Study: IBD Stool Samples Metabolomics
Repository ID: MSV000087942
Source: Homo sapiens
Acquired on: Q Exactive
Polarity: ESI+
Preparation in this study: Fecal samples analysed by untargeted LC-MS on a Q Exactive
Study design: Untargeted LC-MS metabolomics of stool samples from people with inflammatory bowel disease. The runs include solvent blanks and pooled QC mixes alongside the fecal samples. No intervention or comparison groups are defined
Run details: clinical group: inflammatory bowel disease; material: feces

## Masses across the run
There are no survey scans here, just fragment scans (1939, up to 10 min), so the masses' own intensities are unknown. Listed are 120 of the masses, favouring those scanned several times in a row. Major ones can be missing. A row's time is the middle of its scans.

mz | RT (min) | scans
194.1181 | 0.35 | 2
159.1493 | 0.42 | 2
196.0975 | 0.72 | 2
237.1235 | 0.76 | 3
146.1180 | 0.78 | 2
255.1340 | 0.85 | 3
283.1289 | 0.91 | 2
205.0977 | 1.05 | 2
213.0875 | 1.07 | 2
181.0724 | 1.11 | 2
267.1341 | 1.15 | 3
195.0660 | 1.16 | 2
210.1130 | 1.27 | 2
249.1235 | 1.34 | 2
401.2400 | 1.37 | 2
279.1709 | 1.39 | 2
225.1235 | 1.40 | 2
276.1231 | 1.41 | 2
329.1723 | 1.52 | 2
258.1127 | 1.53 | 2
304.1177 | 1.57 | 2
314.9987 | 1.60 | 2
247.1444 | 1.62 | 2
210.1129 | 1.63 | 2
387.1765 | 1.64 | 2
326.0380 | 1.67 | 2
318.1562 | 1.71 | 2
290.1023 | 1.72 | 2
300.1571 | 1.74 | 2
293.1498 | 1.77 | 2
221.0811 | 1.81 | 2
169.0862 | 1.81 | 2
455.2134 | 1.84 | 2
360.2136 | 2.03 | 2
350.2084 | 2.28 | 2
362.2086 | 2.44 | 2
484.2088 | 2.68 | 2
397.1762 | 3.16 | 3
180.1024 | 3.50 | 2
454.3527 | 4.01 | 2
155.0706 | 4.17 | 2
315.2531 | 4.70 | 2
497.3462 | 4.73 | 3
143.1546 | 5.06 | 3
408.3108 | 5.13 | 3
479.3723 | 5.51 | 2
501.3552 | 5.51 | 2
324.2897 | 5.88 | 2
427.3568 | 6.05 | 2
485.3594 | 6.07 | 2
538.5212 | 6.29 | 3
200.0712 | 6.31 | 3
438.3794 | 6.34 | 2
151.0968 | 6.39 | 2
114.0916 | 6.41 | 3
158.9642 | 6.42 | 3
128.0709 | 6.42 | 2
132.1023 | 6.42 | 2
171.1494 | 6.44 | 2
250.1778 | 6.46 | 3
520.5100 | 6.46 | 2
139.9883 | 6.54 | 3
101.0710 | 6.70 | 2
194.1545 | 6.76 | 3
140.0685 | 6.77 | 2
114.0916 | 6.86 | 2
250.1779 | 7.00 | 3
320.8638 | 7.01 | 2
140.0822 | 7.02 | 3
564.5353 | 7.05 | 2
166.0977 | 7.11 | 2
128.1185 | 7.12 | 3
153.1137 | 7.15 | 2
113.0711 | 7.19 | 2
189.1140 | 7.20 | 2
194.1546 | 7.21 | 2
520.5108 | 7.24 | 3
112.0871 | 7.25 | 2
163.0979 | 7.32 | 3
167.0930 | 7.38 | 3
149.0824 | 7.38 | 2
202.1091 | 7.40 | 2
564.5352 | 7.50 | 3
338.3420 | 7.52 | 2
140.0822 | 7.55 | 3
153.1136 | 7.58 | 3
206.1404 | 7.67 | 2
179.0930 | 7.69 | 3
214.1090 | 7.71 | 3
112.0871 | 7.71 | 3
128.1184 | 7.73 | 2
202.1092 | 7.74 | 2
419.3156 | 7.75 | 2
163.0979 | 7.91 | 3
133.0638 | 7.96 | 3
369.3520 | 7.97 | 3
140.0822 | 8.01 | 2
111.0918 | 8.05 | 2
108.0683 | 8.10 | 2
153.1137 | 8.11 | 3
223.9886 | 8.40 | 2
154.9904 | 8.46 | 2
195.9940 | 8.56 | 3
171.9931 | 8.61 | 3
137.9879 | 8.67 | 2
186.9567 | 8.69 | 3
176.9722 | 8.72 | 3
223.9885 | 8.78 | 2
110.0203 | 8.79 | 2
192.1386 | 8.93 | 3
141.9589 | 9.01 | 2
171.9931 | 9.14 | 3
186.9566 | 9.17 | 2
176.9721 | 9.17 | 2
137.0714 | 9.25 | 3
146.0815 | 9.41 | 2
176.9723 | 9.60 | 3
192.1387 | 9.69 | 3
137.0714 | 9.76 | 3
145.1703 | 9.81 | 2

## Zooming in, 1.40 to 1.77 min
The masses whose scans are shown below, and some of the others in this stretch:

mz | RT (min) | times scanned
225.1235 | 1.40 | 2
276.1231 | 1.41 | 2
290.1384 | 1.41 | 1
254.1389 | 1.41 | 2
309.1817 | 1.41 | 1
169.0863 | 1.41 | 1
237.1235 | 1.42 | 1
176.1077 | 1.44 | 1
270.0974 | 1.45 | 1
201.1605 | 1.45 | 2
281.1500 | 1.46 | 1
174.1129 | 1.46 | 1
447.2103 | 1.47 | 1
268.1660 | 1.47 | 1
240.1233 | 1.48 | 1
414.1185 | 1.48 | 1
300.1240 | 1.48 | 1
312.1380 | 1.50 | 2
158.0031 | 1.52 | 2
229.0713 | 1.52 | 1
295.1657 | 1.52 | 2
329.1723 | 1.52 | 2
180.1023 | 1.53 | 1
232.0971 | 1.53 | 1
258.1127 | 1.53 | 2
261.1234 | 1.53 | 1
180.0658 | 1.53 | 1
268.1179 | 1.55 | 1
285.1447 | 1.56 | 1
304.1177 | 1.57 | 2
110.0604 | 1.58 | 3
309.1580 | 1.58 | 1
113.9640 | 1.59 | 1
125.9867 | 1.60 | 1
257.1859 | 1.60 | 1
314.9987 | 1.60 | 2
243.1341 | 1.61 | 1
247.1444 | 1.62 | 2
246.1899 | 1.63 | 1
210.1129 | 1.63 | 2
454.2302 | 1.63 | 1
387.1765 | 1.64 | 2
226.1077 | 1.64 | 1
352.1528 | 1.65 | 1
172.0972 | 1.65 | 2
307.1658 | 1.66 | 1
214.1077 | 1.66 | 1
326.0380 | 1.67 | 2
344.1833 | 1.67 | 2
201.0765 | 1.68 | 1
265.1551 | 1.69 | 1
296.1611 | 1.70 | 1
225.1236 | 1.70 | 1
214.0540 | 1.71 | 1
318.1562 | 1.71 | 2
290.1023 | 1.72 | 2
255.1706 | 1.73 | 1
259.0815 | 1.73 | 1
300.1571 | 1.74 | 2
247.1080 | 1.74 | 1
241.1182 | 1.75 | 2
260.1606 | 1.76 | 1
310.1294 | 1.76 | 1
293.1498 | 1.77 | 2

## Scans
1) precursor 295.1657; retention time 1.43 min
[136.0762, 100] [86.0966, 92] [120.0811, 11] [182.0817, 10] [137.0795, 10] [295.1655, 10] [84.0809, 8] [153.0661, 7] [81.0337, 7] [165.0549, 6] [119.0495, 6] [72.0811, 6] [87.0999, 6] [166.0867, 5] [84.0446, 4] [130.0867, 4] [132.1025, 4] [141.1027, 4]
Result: H-Leu-Tyr-OH, CC(C)CC(N)C(=O)NC(Cc1ccc(O)cc1)C(=O)O or a close isomer (C15H22N2O4, [M+H]+). Likely class: Carboxylic acids and derivatives.
Peak formulas, by exact mass: 72.0811: C4H10N+ | 81.0337: C5H5O+ | 84.0809: C5H10N+ | 86.0966: C5H12N+ | 119.0495: C8H7O+ | 120.0811: C8H10N+ | 136.0762: C8H10NO+ | 153.0661: C7H9N2O2+ | 165.0549: C9H9O3+ | 166.0867: C9H12NO2+ | 182.0817: C9H12NO3+ | 295.1655: C15H23N2O4+ (precursor)
Ranked candidates for C15H22N2O4 [M+H]+: H-Leu-Tyr-OH, CC(C)CC(N)C(=O)NC(Cc1ccc(O)cc1)C(=O)O: 23% | Ile-Tyr, CCC(C)C(N)C(=O)NC(Cc1ccc(O)cc1)C(=O)O: 7% | other: 70%

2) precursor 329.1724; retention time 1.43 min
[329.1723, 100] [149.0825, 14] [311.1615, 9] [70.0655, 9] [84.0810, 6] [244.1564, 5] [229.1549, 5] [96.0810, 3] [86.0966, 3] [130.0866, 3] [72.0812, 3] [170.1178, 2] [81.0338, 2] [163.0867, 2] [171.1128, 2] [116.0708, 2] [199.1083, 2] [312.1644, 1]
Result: Ion C16H21N6O2+, likely [M+H]+ of C16H20N6O2; structure open.
Peak formulas, by exact mass: 70.0655: C4H8N+ | 72.0812: C4H10N+ | 81.0338: C5H5O+ | 84.0810: C5H10N+ | 86.0966: C5H12N+ | 96.0810: C6H10N+ | 116.0708: C5H10NO2+ | 130.0866: C6H12NO2+ | 149.0825: C7H9N4+ | 163.0867: C9H11N2O+ | 170.1178: C9H16NO2+ | 171.1128: C8H15N2O2+ | 244.1564: C13H18N5+ | 311.1615: C16H19N6O+ | 329.1723: C16H21N6O2+ (precursor)

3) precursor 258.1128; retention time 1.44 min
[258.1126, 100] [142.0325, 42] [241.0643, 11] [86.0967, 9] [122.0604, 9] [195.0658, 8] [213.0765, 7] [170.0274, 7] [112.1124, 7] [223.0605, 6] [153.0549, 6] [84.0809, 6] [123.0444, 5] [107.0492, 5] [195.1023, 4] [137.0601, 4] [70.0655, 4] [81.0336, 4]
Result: Tentative composition C15H16NO3+. A better scan would help confirm this.

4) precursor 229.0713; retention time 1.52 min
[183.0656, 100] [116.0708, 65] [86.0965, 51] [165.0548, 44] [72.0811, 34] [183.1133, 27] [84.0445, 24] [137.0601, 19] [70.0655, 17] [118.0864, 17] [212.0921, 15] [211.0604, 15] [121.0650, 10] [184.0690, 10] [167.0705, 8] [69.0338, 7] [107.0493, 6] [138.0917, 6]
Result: Neutral losses: H2O to 211.0604, CH2O2 to 183.0656, CH2O2 + H2O to 165.0548. Low-mass fragments fit 121.0650 C8H9O+, 107.0493 C7H7O+, 84.0445 C4H6NO+, 70.0655 C4H8N+, 69.0338 C4H5O+. Possible markers: 84.0445 (glutamate or glutamine fragment), 70.0655 (proline immonium). No confident formula. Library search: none.

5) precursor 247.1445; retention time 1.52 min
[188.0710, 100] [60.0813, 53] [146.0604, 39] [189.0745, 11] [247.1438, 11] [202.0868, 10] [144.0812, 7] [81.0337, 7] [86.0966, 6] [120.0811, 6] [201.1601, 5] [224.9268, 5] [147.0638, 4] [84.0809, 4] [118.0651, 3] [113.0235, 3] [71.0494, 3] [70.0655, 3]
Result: [M+H]+ of C14H18N2O2. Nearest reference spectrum Hypaphorine, C[N+](C)(C)C(Cc1c[nH]c2ccccc12)C(=O)[O-]; the fit is partial, so an isomer is as likely. Belongs to Organic acids and derivatives / Carboxylic acids and derivatives.
Peak formulas, by exact mass: 60.0813: C3H10N+ | 118.0651: C8H8N+ | 144.0812: C10H10N+ | 146.0604: C9H8NO+ | 188.0710: C11H10NO2+ | 247.1438: C14H19N2O2+ (precursor)

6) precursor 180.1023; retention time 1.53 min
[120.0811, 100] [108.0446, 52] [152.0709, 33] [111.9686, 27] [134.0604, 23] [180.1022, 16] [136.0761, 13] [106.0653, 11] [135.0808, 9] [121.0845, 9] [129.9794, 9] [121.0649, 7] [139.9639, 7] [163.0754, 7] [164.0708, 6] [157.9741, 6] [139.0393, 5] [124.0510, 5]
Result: Likely Methyl l-phenylalaninate, COC(=O)C(N)Cc1ccccc1 or a close isomer (C10H13NO2, [M+H]+). Likely class: Carboxylic acids and derivatives.
Peak formulas, by exact mass: 106.0653: C7H8N+ | 108.0446: C6H6NO+ | 120.0811: C8H10N+ | 121.0649: C8H9O+ | 134.0604: C8H8NO+ | 135.0808: C9H11O+ | 136.0761: C8H10NO+ | 152.0709: C8H10NO2+ | 163.0754: C10H11O2+ | 164.0708: C9H10NO2+ | 180.1022: C10H14NO2+ (precursor)
Ranked candidates for C10H13NO2 [M+H]+: Methyl l-phenylalaninate, COC(=O)C(N)Cc1ccccc1: 45% | other: 55%

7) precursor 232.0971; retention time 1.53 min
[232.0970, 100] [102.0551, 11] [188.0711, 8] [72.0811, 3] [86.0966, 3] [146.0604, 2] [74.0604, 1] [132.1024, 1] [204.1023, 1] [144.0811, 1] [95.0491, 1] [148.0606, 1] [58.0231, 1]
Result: Ion formula C13H14NO3+; adduct and structure open.
Peak formulas, by exact mass: 74.0604: C3H8NO+ | 95.0491: C6H7O+ | 102.0551: C4H8NO2+ | 144.0811: C10H10N+ | 146.0604: C9H8NO+ | 188.0711: C11H10NO2+ | 204.1023: C12H14NO2+ | 232.0970: C13H14NO3+ (precursor)

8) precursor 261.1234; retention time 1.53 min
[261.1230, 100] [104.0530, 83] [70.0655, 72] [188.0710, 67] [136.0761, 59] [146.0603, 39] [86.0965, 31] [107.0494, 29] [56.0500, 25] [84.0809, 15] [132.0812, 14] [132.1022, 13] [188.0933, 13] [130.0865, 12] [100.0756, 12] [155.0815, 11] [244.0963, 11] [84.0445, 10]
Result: Ion formula C14H17N2O3+; adduct and structure open. Likely class: Carboxylic acids and derivatives.
Peak formulas, by exact mass: 56.0500: C3H6N+ | 70.0655: C4H8N+ | 84.0445: C4H6NO+ | 84.0809: C5H10N+ | 86.0965: C5H12N+ | 100.0756: C5H10NO+ | 107.0494: C7H7O+ | 130.0865: C6H12NO2+ | 132.0812: C9H10N+ | 136.0761: C8H10NO+ | 146.0603: C9H8NO+ | 155.0815: C7H11N2O2+ | 188.0710: C11H10NO2+ | 244.0963: C14H14NO3+ | 261.1230: C14H17N2O3+ (precursor)

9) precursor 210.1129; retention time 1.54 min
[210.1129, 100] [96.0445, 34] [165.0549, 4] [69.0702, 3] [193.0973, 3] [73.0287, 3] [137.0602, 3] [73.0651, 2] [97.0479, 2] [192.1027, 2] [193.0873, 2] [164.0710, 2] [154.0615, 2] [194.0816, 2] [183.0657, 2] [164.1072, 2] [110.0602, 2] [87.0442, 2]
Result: Tentative composition C11H16NO3+.
Peak formulas, by exact mass: 69.0702: C5H9+ | 73.0287: C3H5O2+ | 73.0651: C4H9O+ | 87.0442: C4H7O2+ | 96.0445: C5H6NO+ | 110.0602: C6H8NO+ | 137.0602: C8H9O2+ | 164.0710: C9H10NO2+ | 164.1072: C10H14NO+ | 165.0549: C9H9O3+ | 192.1027: C11H14NO2+ | 193.0873: C11H13O3+ | 194.0816: C10H12NO3+ | 210.1129: C11H16NO3+ (precursor)

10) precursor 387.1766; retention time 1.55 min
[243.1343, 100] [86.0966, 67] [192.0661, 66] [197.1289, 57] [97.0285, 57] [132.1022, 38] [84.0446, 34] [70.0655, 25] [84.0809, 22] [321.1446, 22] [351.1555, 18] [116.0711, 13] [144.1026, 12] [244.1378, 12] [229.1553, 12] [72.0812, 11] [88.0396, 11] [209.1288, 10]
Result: Neutral losses: 2 H2O to 351.1555. Candidate ion formulas, none certain: C17H27N2O8+, score 0.63. Assuming C17H27N2O8+: fragment formulas: 351.1555 C17H23N2O6+, 321.1446 C16H21N2O5+, 243.1343 C11H19N2O4+, 229.1553 C11H21N2O3+, 209.1288 C11H17N2O2+, 197.1289 C10H17N2O2+, 192.0661 C10H10NO3+, 144.1026 C7H14NO2+, 132.1022 C6H14NO2+, 116.0711 C5H10NO2+, 97.0285 C5H5O2+, 88.0396 C3H6NO2+, 86.0966 C5H12N+, 84.0809 C5H10N+, 84.0446 C4H6NO+, 72.0812 C4H10N+, 70.0655 C4H8N+. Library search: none.

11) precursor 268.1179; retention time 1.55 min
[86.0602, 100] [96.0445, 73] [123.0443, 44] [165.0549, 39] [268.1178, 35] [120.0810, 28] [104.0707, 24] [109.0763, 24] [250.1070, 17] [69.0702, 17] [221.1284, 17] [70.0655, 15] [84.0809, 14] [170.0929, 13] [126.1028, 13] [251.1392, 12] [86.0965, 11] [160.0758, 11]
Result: Ion C13H18NO5+, likely [M+H]+ of C13H17NO5; structure open. Likely class: Carboxylic acids and derivatives.
Peak formulas, by exact mass: 69.0702: C5H9+ | 70.0655: C4H8N+ | 84.0809: C5H10N+ | 86.0602: C4H8NO+ | 86.0965: C5H12N+ | 96.0445: C5H6NO+ | 104.0707: C4H10NO2+ | 120.0810: C8H10N+ | 123.0443: C7H7O2+ | 160.0758: C10H10NO+ | 165.0549: C9H9O3+ | 250.1070: C13H16NO4+ | 268.1178: C13H18NO5+ (precursor)
Ranked candidates for C13H17NO5 [M+H]+: O=C(O)CCCNC(=O)CCc1ccc(O)c(O)c1 (in silico): 11% | other: 89%

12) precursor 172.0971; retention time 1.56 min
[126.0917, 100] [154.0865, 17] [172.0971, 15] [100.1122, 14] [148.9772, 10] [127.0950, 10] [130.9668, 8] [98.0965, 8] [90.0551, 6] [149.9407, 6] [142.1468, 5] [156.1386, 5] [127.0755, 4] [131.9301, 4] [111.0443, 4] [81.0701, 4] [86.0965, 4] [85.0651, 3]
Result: Ion C8H14NO3+, likely [M+H]+ of C8H13NO3; structure open.
Peak formulas, by exact mass: 90.0551: C3H8NO2+ | 98.0965: C6H12N+ | 100.1122: C6H14N+ | 126.0917: C7H12NO+ | 127.0755: C7H11O2+ | 154.0865: C8H12NO2+ | 172.0971: C8H14NO3+ (precursor)

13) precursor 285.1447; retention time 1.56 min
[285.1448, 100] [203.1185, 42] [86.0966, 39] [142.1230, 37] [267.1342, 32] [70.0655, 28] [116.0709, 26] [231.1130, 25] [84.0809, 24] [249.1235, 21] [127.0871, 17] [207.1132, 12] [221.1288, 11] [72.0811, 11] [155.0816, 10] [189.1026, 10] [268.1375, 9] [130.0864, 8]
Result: Appears at about the same time as scan 11, and together they fit one molecule, C13H17NO5, as [M+H]+ there and [M+NH4]+ here. The ion is then C13H21N2O5+.
Peak formulas, by exact mass: 70.0655: C4H8N+ | 72.0811: C4H10N+ | 84.0809: C5H10N+ | 86.0966: C5H12N+ | 116.0709: C5H10NO2+ | 127.0871: C6H11N2O+ | 130.0864: C6H12NO2+ | 142.1230: C8H16NO+ | 155.0816: C7H11N2O2+ | 189.1026: C11H13N2O+ | 203.1185: C12H15N2O+ | 207.1132: C11H15N2O2+ | 221.1288: C12H17N2O2+ | 231.1130: C13H15N2O2+ | 249.1235: C13H17N2O3+ | 267.1342: C13H19N2O4+ | 285.1448: C13H21N2O5+ (precursor)

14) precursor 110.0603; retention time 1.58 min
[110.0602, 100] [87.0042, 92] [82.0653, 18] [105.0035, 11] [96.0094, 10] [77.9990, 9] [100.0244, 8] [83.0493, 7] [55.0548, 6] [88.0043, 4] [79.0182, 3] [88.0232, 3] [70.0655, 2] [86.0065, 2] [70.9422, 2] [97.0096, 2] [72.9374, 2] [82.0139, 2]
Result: Tentative composition C6H8NO+. A better scan would help confirm this.

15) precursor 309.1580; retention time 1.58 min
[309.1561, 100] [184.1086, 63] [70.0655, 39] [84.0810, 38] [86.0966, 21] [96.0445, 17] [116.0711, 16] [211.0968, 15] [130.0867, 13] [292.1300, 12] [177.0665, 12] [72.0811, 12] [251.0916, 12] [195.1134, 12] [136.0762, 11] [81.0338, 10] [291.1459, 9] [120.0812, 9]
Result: Low-mass fragments fit 136.0762 C8H10NO+, 130.0867 C6H12NO2+, 120.0812 C8H10N+, 116.0711 C5H10NO2+, 96.0445 C5H6NO+, 86.0966 C5H12N+, 84.0810 C5H10N+, 81.0338 C5H5O+, 72.0811 C4H10N+, 70.0655 C4H8N+. Possible markers: 136.0762 (tyrosine immonium), 86.0966 (leucine or isoleucine immonium), 84.0810 (lysine or pipecolate immonium). No confident formula. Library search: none.

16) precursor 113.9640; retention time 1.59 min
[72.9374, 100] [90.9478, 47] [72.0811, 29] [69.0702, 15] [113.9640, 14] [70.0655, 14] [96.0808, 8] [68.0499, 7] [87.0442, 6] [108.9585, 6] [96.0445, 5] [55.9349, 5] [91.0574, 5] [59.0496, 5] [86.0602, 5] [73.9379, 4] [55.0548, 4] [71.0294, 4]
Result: Reads as iron adduct ion (FeC2H4NO+).

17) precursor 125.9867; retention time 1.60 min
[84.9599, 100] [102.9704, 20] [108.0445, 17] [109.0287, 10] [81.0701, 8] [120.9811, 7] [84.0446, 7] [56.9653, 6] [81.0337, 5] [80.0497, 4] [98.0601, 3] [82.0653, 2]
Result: Reads as calcium adduct ion (CaC3H4NO2+).

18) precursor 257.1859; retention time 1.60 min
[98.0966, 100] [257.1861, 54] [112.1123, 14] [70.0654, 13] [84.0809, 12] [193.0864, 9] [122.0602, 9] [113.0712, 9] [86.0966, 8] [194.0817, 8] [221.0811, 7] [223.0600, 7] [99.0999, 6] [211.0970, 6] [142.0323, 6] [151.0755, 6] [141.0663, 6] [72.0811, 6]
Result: Ion C13H25N2O3+, likely [M+H]+ of C13H24N2O3; structure open.
Peak formulas, by exact mass: 70.0654: C4H8N+ | 72.0811: C4H10N+ | 84.0809: C5H10N+ | 86.0966: C5H12N+ | 98.0966: C6H12N+ | 112.1123: C7H14N+ | 113.0712: C5H9N2O+ | 122.0602: C7H8NO+ | 141.0663: C6H9N2O2+ | 257.1861: C13H25N2O3+ (precursor)

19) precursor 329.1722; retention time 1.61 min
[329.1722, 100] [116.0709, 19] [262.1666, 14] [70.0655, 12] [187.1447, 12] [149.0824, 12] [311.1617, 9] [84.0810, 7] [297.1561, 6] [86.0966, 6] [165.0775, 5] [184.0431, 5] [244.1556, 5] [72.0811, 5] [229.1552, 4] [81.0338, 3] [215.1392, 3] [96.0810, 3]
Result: Tentative composition C16H21N6O2+. A better scan would help confirm this.
Peak formulas, by exact mass: 70.0655: C4H8N+ | 72.0811: C4H10N+ | 81.0338: C5H5O+ | 84.0810: C5H10N+ | 86.0966: C5H12N+ | 96.0810: C6H10N+ | 116.0709: C5H10NO2+ | 149.0824: C7H9N4+ | 165.0775: C7H9N4O+ | 244.1556: C13H18N5+ | 262.1666: C13H20N5O+ | 311.1617: C16H19N6O+ | 329.1722: C16H21N6O2+ (precursor)

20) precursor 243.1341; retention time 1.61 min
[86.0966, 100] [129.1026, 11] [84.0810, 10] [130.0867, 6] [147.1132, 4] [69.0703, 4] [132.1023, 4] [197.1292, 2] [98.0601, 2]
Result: Ion formula C11H19N2O4+; adduct and structure open. This ion alone may not settle the call.
Peak formulas, by exact mass: 69.0703: C5H9+ | 84.0810: C5H10N+ | 86.0966: C5H12N+ | 129.1026: C6H13N2O+ | 130.0867: C6H12NO2+ | 147.1132: C6H15N2O2+

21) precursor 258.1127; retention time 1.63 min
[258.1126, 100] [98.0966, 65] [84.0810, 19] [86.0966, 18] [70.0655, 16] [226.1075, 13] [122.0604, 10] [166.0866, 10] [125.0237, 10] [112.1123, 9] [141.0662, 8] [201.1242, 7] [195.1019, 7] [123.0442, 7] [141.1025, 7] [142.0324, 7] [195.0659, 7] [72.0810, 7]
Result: Tentative composition C15H16NO3+.

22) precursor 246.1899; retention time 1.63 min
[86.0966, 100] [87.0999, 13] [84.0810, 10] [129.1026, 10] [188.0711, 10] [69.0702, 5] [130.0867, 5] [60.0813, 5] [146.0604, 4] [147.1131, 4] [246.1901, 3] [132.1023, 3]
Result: Ion C12H25N2O3+, likely [M+H]+ of C12H24N2O3; structure open. What was isolated is the M+1 isotope of that ion.

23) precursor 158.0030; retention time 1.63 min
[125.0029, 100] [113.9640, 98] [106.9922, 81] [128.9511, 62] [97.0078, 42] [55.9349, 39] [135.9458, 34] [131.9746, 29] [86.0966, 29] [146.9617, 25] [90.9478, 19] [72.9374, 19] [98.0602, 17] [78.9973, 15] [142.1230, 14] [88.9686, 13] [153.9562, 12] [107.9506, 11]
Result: Likely inorganic or metal-containing ion.

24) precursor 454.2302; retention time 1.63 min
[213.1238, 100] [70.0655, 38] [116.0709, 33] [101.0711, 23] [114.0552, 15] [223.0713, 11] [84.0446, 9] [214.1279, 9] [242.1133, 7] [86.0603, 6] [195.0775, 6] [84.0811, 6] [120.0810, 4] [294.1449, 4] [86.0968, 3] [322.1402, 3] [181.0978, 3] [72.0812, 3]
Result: Ion C20H32N5O7+, likely [M+H]+ of C20H31N5O7; structure open. Likely class: Polypeptides.
Peak formulas, by exact mass: 70.0655: C4H8N+ | 84.0446: C4H6NO+ | 84.0811: C5H10N+ | 86.0603: C4H8NO+ | 101.0711: C4H9N2O+ | 114.0552: C5H8NO2+ | 116.0709: C5H10NO2+ | 120.0810: C8H10N+ | 195.0775: C9H11N2O3+ | 213.1238: C10H17N2O3+ | 223.0713: C10H11N2O4+ | 242.1133: C10H16N3O4+ | 294.1449: C14H20N3O4+
Ranked candidates for C20H31N5O7 [M+H]+: CC(=O)NC(C)C(=O)NC(CCC(N)=O)C(=O)N1CCCC1C(=O)N1CCCC1C(=O)O (in silico): 22% | other: 78%

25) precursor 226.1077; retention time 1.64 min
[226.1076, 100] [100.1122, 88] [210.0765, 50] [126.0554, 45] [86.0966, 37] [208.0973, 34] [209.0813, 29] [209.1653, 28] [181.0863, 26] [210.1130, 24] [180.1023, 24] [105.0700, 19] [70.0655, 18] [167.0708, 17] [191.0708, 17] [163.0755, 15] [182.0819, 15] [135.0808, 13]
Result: Ion formula C11H16NO4+; adduct and structure open.
Peak formulas, by exact mass: 70.0655: C4H8N+ | 86.0966: C5H12N+ | 105.0700: C8H9+ | 126.0554: C6H8NO2+ | 135.0808: C9H11O+ | 163.0755: C10H11O2+ | 167.0708: C9H11O3+ | 180.1023: C10H14NO2+ | 181.0863: C10H13O3+ | 182.0819: C9H12NO3+ | 191.0708: C11H11O3+ | 208.0973: C11H14NO3+ | 209.0813: C11H13O4+ | 210.0765: C10H12NO4+ | 226.1076: C11H16NO4+ (precursor)

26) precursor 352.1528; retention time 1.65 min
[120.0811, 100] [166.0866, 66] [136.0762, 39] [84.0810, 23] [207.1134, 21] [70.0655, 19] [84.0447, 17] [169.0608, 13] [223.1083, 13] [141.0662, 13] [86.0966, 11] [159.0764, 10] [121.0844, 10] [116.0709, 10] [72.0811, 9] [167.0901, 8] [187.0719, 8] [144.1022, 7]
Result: Likely Glu-Gly-Phe, NC(CCC(=O)O)C(=O)NCC(=O)NC(Cc1ccccc1)C(=O)O or a close isomer (C16H21N3O6, [M+H]+). Likely class: Polypeptides.
Peak formulas, by exact mass: 70.0655: C4H8N+ | 72.0811: C4H10N+ | 84.0447: C4H6NO+ | 84.0810: C5H10N+ | 86.0966: C5H12N+ | 116.0709: C5H10NO2+ | 120.0811: C8H10N+ | 136.0762: C8H10NO+ | 141.0662: C6H9N2O2+ | 144.1022: C7H14NO2+ | 159.0764: C6H11N2O3+ | 166.0866: C9H12NO2+ | 169.0608: C7H9N2O3+ | 187.0719: C7H11N2O4+ | 207.1134: C11H15N2O2+ | 223.1083: C11H15N2O3+

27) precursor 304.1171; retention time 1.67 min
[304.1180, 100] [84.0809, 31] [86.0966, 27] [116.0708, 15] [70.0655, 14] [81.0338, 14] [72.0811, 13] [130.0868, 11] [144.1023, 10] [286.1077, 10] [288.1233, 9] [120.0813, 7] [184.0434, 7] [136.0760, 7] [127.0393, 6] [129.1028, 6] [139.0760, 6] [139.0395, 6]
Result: Tentative composition C16H18NO5+. This ion alone may not settle the call.
Peak formulas, by exact mass: 70.0655: C4H8N+ | 72.0811: C4H10N+ | 81.0338: C5H5O+ | 84.0809: C5H10N+ | 86.0966: C5H12N+ | 116.0708: C5H10NO2+ | 120.0813: C8H10N+ | 127.0393: C6H7O3+ | 130.0868: C6H12NO2+ | 136.0760: C8H10NO+ | 139.0395: C7H7O3+ | 139.0760: C8H11O2+ | 286.1077: C16H16NO4+ | 304.1180: C16H18NO5+ (precursor)

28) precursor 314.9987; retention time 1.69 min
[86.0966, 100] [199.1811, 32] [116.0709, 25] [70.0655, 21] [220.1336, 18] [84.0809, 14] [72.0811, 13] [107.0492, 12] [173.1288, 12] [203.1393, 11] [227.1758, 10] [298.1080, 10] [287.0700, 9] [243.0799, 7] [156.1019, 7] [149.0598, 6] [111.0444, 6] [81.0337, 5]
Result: Low-mass fragments fit 111.0444 C6H7O2+, 107.0492 C7H7O+, 86.0966 C5H12N+, 84.0809 C5H10N+, 81.0337 C5H5O+, 72.0811 C4H10N+, 70.0655 C4H8N+. Possible markers: 86.0966 (leucine or isoleucine immonium), 70.0655 (proline immonium). No confident formula. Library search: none.

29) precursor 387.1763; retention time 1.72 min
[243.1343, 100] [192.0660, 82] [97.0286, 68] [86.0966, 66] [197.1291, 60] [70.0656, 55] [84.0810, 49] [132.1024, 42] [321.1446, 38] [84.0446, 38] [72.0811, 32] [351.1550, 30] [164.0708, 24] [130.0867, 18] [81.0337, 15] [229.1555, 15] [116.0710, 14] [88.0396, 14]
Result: Neutral losses: 2 H2O to 351.1550. Candidate ion formulas, none certain: C17H27N2O8+, score 0.86. If right, neutral C17H26N2O8, [M+H]+. Assuming C17H27N2O8+: peaks explained: 351.1550 C17H23N2O6+, 321.1446 C16H21N2O5+, 243.1343 C11H19N2O4+, 229.1555 C11H21N2O3+, 197.1291 C10H17N2O2+, 192.0660 C10H10NO3+, 164.0708 C9H10NO2+, 132.1024 C6H14NO2+, 130.0867 C6H12NO2+, 116.0710 C5H10NO2+, 97.0286 C5H5O2+, 88.0396 C3H6NO2+, 86.0966 C5H12N+, 84.0810 C5H10N+, 84.0446 C4H6NO+, 81.0337 C5H5O+, 72.0811 C4H10N+, 70.0656 C4H8N+. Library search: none.

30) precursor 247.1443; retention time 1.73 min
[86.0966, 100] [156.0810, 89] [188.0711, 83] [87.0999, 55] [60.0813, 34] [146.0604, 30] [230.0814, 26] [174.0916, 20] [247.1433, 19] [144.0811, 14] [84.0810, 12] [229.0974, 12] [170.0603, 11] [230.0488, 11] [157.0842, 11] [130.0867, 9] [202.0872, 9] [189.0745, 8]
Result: Ion formula C14H19N2O2+; adduct and structure open.
Peak formulas, by exact mass: 60.0813: C3H10N+ | 84.0810: C5H10N+ | 86.0966: C5H12N+ | 130.0867: C6H12NO2+ | 144.0811: C10H10N+ | 146.0604: C9H8NO+ | 156.0810: C11H10N+ | 170.0603: C11H8NO+ | 174.0916: C11H12NO+ | 188.0711: C11H10NO2+ | 202.0872: C12H12NO2+ | 247.1433: C14H19N2O2+ (precursor)

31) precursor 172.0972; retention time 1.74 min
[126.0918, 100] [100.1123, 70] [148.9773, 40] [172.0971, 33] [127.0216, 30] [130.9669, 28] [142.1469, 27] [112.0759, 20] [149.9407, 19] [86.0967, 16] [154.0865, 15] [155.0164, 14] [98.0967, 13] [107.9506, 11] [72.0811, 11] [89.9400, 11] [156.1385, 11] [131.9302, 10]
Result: Ion formula C8H14NO3+; adduct and structure open.
Peak formulas, by exact mass: 72.0811: C4H10N+ | 86.0967: C5H12N+ | 98.0967: C6H12N+ | 100.1123: C6H14N+ | 112.0759: C6H10NO+ | 126.0918: C7H12NO+ | 154.0865: C8H12NO2+ | 172.0971: C8H14NO3+ (precursor)

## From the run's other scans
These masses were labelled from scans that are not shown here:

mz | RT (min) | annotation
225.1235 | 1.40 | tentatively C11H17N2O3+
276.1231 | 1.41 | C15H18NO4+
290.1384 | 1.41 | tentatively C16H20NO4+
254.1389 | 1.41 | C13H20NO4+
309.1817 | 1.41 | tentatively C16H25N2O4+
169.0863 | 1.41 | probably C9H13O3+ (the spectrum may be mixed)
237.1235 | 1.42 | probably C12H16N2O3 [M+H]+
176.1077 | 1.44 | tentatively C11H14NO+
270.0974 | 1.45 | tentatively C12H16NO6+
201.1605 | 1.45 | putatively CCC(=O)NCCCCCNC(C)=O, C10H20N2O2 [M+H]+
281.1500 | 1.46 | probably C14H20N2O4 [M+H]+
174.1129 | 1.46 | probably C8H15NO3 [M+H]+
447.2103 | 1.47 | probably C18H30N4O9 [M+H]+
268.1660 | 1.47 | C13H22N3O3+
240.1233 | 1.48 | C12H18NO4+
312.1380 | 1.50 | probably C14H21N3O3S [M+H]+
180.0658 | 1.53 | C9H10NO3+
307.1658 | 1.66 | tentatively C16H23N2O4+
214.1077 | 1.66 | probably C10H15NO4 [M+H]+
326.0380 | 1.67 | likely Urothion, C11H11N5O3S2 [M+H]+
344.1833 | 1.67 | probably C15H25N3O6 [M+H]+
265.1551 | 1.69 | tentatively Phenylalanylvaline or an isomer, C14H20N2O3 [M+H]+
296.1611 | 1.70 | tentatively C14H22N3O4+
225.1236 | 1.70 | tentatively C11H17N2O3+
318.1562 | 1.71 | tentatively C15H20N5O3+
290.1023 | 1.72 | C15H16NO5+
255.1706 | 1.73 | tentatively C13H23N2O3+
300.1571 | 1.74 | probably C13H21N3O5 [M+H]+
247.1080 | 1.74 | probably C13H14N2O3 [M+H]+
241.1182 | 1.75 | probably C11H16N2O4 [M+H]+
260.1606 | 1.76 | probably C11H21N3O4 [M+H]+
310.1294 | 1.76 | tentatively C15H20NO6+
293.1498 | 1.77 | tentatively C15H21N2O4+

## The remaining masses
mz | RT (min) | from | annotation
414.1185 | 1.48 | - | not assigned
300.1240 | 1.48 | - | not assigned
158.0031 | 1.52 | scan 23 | probably an inorganic or metal-containing ion
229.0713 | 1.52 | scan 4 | not assigned
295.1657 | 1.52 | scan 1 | H-Leu-Tyr-OH or an isomer, C15H22N2O4 [M+H]+
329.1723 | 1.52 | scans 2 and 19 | probably C16H20N6O2 [M+H]+
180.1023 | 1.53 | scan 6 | likely Methyl l-phenylalaninate or an isomer, C10H13NO2 [M+H]+
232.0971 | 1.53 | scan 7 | C13H14NO3+
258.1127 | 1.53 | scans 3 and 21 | tentatively C15H16NO3+
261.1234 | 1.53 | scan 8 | C14H17N2O3+
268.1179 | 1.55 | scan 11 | probably C13H17NO5 [M+H]+
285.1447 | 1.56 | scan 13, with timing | probably [M+NH4]+ of the molecule that gives 268.1179 (C13H17NO5)
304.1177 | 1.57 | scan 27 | tentatively C16H18NO5+
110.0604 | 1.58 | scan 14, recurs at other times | tentatively C6H8NO+ (perhaps background, or a peak's tail)
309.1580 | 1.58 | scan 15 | not assigned
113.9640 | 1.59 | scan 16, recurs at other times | probably an iron adduct ion (perhaps background, or a peak's tail)
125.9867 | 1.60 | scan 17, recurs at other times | probably a calcium adduct ion (perhaps background, or a peak's tail)
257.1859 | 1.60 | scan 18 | probably C13H24N2O3 [M+H]+
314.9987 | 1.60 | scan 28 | not assigned
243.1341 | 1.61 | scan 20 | probably C11H19N2O4+
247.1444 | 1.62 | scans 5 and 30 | tentatively Hypaphorine or an isomer, C14H18N2O2 [M+H]+
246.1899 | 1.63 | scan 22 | perhaps an isotope peak of C12H25N2O3+
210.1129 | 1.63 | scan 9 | tentatively C11H16NO3+
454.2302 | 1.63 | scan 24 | probably C20H31N5O7 [M+H]+
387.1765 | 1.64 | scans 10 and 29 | not assigned
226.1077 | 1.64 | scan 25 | C11H16NO4+
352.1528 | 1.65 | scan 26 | likely Glu-Gly-Phe or an isomer, C16H21N3O6 [M+H]+
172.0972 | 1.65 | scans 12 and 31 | probably C8H13NO3 [M+H]+
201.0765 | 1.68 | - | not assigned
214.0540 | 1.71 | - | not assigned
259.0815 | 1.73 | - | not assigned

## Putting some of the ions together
- At 1.55 min, 2 masses probably come from one molecule, C13H17NO5: 268.1179 [M+H]+ and 285.1447 [M+NH4]+.